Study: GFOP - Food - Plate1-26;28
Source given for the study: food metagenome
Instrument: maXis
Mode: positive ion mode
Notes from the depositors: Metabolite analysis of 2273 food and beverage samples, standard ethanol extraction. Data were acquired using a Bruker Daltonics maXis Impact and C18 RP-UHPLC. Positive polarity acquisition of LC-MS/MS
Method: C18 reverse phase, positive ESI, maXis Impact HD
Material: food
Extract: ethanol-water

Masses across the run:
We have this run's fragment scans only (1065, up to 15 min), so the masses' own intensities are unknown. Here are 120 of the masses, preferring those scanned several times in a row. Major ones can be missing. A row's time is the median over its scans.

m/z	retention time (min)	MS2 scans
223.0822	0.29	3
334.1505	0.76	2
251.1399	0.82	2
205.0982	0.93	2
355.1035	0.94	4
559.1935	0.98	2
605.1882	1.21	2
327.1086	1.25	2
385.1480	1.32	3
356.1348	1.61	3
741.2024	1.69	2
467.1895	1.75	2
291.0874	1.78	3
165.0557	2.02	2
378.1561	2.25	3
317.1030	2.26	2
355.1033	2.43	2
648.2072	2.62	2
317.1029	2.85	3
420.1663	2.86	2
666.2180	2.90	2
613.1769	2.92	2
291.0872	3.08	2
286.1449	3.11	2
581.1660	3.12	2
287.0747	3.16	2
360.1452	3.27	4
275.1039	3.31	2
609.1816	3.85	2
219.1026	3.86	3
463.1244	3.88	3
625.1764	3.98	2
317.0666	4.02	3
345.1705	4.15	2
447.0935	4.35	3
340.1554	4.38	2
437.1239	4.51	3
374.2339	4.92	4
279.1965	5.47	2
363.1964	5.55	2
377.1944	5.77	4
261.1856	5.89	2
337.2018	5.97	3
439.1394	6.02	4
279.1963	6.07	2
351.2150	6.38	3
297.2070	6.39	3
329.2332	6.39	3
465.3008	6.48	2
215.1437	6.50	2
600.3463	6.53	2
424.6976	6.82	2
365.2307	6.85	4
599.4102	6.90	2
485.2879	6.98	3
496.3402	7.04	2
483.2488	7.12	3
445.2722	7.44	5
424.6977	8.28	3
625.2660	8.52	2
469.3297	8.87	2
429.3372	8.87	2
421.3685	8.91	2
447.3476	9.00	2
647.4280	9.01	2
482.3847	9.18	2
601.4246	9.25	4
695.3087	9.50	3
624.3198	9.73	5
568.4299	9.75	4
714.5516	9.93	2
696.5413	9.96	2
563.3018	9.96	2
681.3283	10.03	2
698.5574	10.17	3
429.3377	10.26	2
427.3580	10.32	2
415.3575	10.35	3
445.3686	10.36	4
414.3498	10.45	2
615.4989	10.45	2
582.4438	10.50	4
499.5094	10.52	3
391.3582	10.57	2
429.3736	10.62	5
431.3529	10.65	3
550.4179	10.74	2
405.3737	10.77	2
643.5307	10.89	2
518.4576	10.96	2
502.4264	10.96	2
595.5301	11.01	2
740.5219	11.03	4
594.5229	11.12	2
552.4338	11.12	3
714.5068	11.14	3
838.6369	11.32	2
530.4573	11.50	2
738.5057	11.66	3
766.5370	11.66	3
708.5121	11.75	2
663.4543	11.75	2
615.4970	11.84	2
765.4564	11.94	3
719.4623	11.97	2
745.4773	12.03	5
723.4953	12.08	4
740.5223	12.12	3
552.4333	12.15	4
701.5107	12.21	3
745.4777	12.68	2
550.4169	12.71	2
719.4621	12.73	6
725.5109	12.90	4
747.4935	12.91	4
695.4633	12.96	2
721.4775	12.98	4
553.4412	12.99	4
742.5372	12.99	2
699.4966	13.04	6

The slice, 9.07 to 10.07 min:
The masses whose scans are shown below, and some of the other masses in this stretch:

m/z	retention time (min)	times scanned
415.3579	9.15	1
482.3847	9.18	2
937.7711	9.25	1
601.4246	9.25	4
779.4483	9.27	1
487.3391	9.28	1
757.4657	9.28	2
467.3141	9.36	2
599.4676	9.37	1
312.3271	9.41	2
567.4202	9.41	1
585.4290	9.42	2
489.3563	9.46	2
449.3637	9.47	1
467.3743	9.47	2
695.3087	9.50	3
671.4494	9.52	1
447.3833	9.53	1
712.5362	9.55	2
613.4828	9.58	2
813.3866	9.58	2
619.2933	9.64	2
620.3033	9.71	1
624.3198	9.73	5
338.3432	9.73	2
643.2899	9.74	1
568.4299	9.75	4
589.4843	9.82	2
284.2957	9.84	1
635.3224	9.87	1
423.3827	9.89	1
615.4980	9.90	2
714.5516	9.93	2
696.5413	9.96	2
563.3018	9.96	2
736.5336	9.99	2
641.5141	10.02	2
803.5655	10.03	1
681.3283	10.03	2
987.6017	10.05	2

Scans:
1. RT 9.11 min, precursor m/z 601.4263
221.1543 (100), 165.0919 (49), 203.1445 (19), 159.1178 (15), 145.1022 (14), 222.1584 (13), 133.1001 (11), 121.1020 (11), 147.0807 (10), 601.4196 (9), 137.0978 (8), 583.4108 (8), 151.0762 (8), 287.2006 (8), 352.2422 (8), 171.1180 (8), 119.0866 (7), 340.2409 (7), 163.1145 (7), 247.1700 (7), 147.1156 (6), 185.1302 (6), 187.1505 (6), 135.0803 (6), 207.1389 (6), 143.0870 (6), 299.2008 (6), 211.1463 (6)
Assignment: Composition C40H57O4+; not identified further. Confidence 1.00. Likely class: Prenol lipids.
Assigned peaks: 119.0866 = C9H11+; 121.1020 = C9H13+; 137.0978 = C9H13O+; 143.0870 = C11H11+; 145.1022 = C11H13+; 147.0807 = C10H11O+; 151.0762 = C9H11O2+; 159.1178 = C12H15+; 165.0919 = C10H13O2+; 171.1180 = C13H15+; 203.1445 = C14H19O+; 207.1389 = C13H19O2+; 221.1543 = C14H21O2+; 247.1700 = C16H23O2+

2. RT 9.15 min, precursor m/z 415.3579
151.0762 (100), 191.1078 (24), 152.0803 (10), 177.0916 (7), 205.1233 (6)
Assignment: Ion formula probably C28H47O2+. Confidence 0.87. Likely class: Prenol lipids.
Assigned peaks: 151.0762 = C9H11O2+; 177.0916 = C11H13O2+; 191.1078 = C12H15O2+; 205.1233 = C13H17O2+

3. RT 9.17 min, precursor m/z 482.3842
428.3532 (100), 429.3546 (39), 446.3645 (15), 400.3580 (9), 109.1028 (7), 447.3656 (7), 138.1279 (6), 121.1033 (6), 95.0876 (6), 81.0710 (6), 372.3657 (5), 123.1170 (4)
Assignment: Precursor loses 2 H2O to 446.3645, 3 H2O to 428.3532. By mass alone: 138.1279 C9H16N+, 81.0710 C6H9+.

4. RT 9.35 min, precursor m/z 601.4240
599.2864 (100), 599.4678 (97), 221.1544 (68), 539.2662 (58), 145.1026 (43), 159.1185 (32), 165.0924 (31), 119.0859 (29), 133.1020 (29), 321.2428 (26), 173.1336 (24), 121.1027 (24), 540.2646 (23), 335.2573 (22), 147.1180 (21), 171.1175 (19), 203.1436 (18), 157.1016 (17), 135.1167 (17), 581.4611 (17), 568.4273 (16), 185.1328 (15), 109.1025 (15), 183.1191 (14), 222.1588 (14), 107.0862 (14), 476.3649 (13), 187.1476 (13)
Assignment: Ion formula probably C40H57O4+. This scan alone may not settle the call. Confidence 0.71.
Assigned peaks: 107.0862 = C8H11+; 109.1025 = C8H13+; 119.0859 = C9H11+; 121.1027 = C9H13+; 133.1020 = C10H13+; 135.1167 = C10H15+; 145.1026 = C11H13+; 147.1180 = C11H15+; 157.1016 = C12H13+; 159.1185 = C12H15+; 165.0924 = C10H13O2+; 171.1175 = C13H15+; 173.1336 = C13H17+; 185.1328 = C14H17+; 203.1436 = C14H19O+; 221.1544 = C14H21O2+; 321.2428 = C20H33O3+

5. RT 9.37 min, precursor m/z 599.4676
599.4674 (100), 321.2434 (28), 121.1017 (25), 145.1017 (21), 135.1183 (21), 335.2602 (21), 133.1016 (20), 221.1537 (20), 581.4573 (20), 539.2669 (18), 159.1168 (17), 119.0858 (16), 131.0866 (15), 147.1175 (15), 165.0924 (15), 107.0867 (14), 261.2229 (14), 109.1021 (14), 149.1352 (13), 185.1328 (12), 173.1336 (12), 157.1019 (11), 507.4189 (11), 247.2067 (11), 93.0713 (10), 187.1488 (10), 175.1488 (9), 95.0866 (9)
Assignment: Ion formula probably C38H63O5+.
Assigned peaks: 93.0713 = C7H9+; 95.0866 = C7H11+; 107.0867 = C8H11+; 109.1021 = C8H13+; 119.0858 = C9H11+; 121.1017 = C9H13+; 131.0866 = C10H11+; 133.1016 = C10H13+; 135.1183 = C10H15+; 145.1017 = C11H13+; 147.1175 = C11H15+; 157.1019 = C12H13+; 165.0924 = C10H13O2+; 173.1336 = C13H17+; 175.1488 = C13H19+; 185.1328 = C14H17+; 187.1488 = C14H19+; 247.2067 = C17H27O+; 261.2229 = C18H29O+; 321.2434 = C20H33O3+; 335.2602 = C21H35O3+; 581.4573 = C38H61O4+ (loss of H2O); 599.4674 = C38H63O5+ precursor

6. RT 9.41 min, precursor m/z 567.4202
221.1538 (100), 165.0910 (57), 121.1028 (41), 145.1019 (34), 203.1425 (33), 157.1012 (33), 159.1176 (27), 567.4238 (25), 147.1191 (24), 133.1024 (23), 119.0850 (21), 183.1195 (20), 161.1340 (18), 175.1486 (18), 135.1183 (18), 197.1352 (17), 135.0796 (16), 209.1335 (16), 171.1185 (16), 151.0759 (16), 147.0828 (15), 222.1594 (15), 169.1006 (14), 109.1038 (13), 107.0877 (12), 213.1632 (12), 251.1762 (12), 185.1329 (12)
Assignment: By mass alone: 171.1185 C13H15+, 161.1340 C12H17+, 159.1176 C12H15+, 145.1019 C11H13+, 135.1183 C10H15+, 133.1024 C10H13+.

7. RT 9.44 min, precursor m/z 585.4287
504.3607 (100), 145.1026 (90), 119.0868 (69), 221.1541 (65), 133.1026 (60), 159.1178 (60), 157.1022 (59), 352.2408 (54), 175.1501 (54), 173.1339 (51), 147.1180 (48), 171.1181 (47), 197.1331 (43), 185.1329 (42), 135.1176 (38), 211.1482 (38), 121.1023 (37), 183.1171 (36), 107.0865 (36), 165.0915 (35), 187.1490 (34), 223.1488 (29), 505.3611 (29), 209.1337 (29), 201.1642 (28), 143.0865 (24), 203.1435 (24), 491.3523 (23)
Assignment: Ion formula probably C40H57O3+. Confidence 0.55.
Chance of each structure for C40H56O3 [M+H]+: 0.14 Antheraxanthin, CC(C=CC=C(C)C=CC1=C(C)CC(O)CC1(C)C)=CC=CC=C(C)C=CC=C(C)C=CC12OC1(C)CC(O)CC2(C)C; 0.08 capsanthin, CC(C=CC=C(C)C=CC(=O)C1(C)CC(O)CC1(C)C)=CC=CC=C(C)C=CC=C(C)C=CC1=C(C)CC(O)CC1(C)C; 0.04 Flavoxanthin, CC(C=CC=C(C)C=CC1C(C)=CC(O)CC1(C)C)=CC=CC=C(C)C=CC=C(C)C1C=C2C(C)(C)CC(O)CC2(C)O1; 0.74 not listed
Assigned peaks: 107.0865 = C8H11+; 119.0868 = C9H11+; 121.1023 = C9H13+; 133.1026 = C10H13+; 135.1176 = C10H15+; 143.0865 = C11H11+; 145.1026 = C11H13+; 147.1180 = C11H15+; 157.1022 = C12H13+; 159.1178 = C12H15+; 165.0915 = C10H13O2+; 171.1181 = C13H15+; 173.1339 = C13H17+; 175.1501 = C13H19+; 183.1171 = C14H15+; 185.1329 = C14H17+; 187.1490 = C14H19+; 197.1331 = C15H17+; 201.1642 = C15H21+; 203.1435 = C14H19O+; 209.1337 = C16H17+; 221.1541 = C14H21O2+; 223.1488 = C17H19+; 352.2408 = C24H32O2+•; 504.3607 = C34H48O3+•

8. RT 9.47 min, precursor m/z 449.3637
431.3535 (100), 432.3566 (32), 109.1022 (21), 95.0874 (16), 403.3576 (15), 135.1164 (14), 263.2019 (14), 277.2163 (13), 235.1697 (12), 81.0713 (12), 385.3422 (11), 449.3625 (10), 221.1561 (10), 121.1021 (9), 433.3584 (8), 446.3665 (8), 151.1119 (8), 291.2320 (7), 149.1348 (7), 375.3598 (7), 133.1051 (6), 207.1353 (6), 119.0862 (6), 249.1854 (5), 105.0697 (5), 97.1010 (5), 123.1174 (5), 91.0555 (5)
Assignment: Composition C28H49O4+; not identified further. Confidence 0.97.
Assigned peaks: 81.0713 = C6H9+; 91.0555 = C7H7+; 97.1010 = C7H13+; 105.0697 = C8H9+; 109.1022 = C8H13+; 119.0862 = C9H11+; 121.1021 = C9H13+; 123.1174 = C9H15+; 151.1119 = C10H15O+; 221.1561 = C14H21O2+; 235.1697 = C15H23O2+; 249.1854 = C16H25O2+; 263.2019 = C17H27O2+ (loss of C11H22O2); 403.3576 = C27H47O2+ (loss of CH2O2); 431.3535 = C28H47O3+ (loss of H2O); 449.3625 = C28H49O4+ precursor

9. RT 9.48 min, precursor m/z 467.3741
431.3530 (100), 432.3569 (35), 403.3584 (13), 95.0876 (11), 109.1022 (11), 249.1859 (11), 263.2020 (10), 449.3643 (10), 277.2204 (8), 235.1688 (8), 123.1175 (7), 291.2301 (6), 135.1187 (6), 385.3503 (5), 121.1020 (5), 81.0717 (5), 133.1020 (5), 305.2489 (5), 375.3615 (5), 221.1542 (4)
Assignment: Ion formula probably C28H51O5+. Confidence 0.50.
Assigned peaks: 109.1022 = C8H13+; 121.1020 = C9H13+; 123.1175 = C9H15+; 133.1020 = C10H13+; 221.1542 = C14H21O2+; 249.1859 = C16H25O2+; 263.2020 = C17H27O2+; 305.2489 = C20H33O2+ (loss of C8H18O3); 385.3503 = C27H45O+; 403.3584 = C27H47O2+ (loss of CH2O2 + H2O); 431.3530 = C28H47O3+ (loss of 2 H2O); 449.3643 = C28H49O4+ (loss of H2O)

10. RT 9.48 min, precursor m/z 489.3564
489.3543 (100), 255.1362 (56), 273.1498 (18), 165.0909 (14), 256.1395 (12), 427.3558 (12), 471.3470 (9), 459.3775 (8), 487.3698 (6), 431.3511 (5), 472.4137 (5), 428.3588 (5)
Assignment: Precursor loses H2O to 471.3470.

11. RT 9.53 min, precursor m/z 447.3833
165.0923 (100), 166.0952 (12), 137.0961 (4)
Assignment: Ion formula probably C29H51O3+. Another ion of the same compound would help confirm this. Confidence 0.82.
Assigned peaks: 137.0961 = C9H13O+; 165.0923 = C10H13O2+

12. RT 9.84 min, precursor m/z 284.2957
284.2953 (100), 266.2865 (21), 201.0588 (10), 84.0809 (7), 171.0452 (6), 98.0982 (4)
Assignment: Composition C18H38NO+; not identified further. Confidence 1.00.
Assigned peaks: 84.0809 = C5H10N+; 266.2865 = C18H36N+ (loss of H2O); 284.2953 = C18H38NO+ precursor

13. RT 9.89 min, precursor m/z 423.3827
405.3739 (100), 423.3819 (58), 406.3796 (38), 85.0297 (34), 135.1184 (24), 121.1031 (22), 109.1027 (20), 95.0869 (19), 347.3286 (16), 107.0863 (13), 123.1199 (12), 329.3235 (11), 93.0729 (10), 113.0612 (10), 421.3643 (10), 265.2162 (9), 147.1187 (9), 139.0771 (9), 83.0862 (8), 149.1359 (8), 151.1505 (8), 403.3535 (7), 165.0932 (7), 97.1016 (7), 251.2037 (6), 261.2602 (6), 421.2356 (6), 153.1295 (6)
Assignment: Precursor loses H2O to 405.3739. By mass alone: 135.1184 C10H15+, 113.0612 C6H9O2+, 109.1027 C8H13+, 107.0863 C8H11+, 97.1016 C7H13+, 95.0869 C7H11+, 85.0297 C4H5O2+, 83.0862 C6H11+.

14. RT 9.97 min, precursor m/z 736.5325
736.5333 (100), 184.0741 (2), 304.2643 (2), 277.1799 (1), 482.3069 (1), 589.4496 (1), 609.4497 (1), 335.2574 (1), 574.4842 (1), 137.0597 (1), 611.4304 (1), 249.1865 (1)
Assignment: Lipid: PC O-34:6 (C42H74NO7P, [M+H]+).
Assigned peaks: 137.0597 = C8H9O2+; 184.0741 = C5H15NO4P+; 249.1865 = C16H25O2+; 304.2643 = C20H34NO+; 482.3069 = C26H45NO5P+; 609.4497 = C39H62O3P+; 736.5333 = C42H75NO7P+ precursor

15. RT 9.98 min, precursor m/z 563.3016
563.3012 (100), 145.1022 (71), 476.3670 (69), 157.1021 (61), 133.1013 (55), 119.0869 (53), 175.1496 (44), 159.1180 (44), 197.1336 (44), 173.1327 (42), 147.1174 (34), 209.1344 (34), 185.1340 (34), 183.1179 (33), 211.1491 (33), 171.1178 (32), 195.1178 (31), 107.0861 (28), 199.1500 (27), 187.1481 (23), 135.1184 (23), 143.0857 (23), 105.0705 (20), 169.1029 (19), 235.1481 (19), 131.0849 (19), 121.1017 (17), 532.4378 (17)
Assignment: By mass alone: 173.1327 C13H17+, 171.1178 C13H15+, 169.1029 C13H13+, 159.1180 C12H15+, 157.1021 C12H13+, 147.1174 C11H15+, 145.1022 C11H13+, 143.0857 C11H11+, 135.1184 C10H15+, 133.1013 C10H13+, 121.1017 C9H13+, 119.0869 C9H11+, 107.0861 C8H11+, 105.0705 C8H9+.

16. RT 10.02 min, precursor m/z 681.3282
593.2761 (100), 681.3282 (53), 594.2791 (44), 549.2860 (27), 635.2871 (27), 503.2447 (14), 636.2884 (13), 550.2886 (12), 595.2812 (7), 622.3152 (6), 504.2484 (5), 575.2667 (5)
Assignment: Precursor loses C2H6O to 635.2871, C5H8O4 to 549.2860.

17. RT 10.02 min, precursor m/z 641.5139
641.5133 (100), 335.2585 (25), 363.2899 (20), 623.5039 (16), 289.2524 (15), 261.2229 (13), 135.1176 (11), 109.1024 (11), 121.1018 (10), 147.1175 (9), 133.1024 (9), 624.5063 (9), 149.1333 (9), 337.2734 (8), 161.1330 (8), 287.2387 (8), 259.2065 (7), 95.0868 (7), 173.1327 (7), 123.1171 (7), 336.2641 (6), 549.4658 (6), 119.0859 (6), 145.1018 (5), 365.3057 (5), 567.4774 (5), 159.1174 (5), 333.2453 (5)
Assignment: Precursor loses H2O to 623.5039. Tentative formulas, best first: C36H69N2O7+, score 0.58; C39H70NaO5+, score 0.42. The first would be C36H68N2O7 as [M+H]+. If C36H69N2O7+: assigned ions: 623.5039 C36H67N2O6+, 567.4774 C33H63N2O5+, 549.4658 C33H61N2O4+, 365.3057 C23H41O3+, 363.2899 C23H39O3+, 337.2734 C16H37N2O5+, 335.2585 C21H35O3+, 333.2453 C21H33O3+, 287.2387 C20H31O+, 261.2229 C18H29O+, 259.2065 C18H27O+, 173.1327 C13H17+, 161.1330 C12H17+, 159.1174 C12H15+, 149.1333 C11H17+, 147.1175 C11H15+, 145.1018 C11H13+, 135.1176 C10H15+, 133.1024 C10H13+, 123.1171 C9H15+, 121.1018 C9H13+, 119.0859 C9H11+, 109.1024 C8H13+, 95.0868 C7H11+.

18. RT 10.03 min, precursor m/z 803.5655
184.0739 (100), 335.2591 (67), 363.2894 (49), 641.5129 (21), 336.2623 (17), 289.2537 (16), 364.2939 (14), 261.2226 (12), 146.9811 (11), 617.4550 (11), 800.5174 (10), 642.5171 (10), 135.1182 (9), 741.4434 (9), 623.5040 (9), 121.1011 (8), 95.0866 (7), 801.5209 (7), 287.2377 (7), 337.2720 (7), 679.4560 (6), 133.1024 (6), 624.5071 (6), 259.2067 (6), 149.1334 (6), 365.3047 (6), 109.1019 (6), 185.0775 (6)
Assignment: Ion formula probably C44H81N2NaO7P+. Another ion of the same compound would help confirm this. Confidence 0.67.
Assigned peaks: 95.0866 = C7H11+; 109.1019 = C8H13+; 121.1011 = C9H13+; 133.1024 = C10H13+; 135.1182 = C10H15+; 146.9811 = C4N2NaO3+; 149.1334 = C11H17+; 259.2067 = C18H27O+; 261.2226 = C18H29O+; 289.2537 = C20H33O+

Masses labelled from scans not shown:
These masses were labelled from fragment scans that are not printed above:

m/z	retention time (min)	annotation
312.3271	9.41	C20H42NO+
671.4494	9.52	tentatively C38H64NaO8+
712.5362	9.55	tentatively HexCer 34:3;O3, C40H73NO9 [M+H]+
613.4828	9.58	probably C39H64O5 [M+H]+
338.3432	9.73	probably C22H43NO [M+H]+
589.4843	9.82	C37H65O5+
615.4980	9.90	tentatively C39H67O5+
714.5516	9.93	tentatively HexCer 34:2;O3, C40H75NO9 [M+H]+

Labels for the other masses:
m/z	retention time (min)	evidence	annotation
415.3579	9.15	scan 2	tentatively C28H47O2+
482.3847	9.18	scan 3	unknown
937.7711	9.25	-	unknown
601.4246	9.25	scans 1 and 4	C40H57O4+
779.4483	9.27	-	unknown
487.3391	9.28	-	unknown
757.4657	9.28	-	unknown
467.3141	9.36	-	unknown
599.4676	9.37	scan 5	tentatively C38H63O5+
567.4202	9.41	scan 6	unknown
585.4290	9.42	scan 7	tentatively C40H57O3+
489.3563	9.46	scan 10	unknown
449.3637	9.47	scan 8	C28H49O4+
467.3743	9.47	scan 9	tentatively C28H51O5+
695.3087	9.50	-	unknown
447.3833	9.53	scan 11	tentatively C29H51O3+
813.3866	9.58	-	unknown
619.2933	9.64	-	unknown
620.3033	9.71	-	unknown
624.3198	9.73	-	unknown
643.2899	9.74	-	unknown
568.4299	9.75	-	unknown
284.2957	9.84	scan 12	C18H38NO+
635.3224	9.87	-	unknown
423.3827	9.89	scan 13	unknown
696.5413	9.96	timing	probably [M+H-H2O]+ of the molecule that gives 714.5516 (tentatively HexCer 34:2;O3)
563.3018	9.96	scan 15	unknown
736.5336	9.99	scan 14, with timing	PC O-34:6, C42H74NO7P [M+H]+, though it may just be [M+Na]+ of the molecule that gives 714.5516 (tentatively HexCer 34:2;O3)
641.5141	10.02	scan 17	unknown
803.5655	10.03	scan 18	tentatively C44H81N2NaO7P+
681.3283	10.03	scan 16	unknown
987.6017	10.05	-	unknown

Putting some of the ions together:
- At 9.93 min, 2 masses probably come from one molecule, tentatively HexCer 34:2;O3 (C40H75NO9): 714.5516 [M+H]+ and 696.5413 [M+H-H2O]+.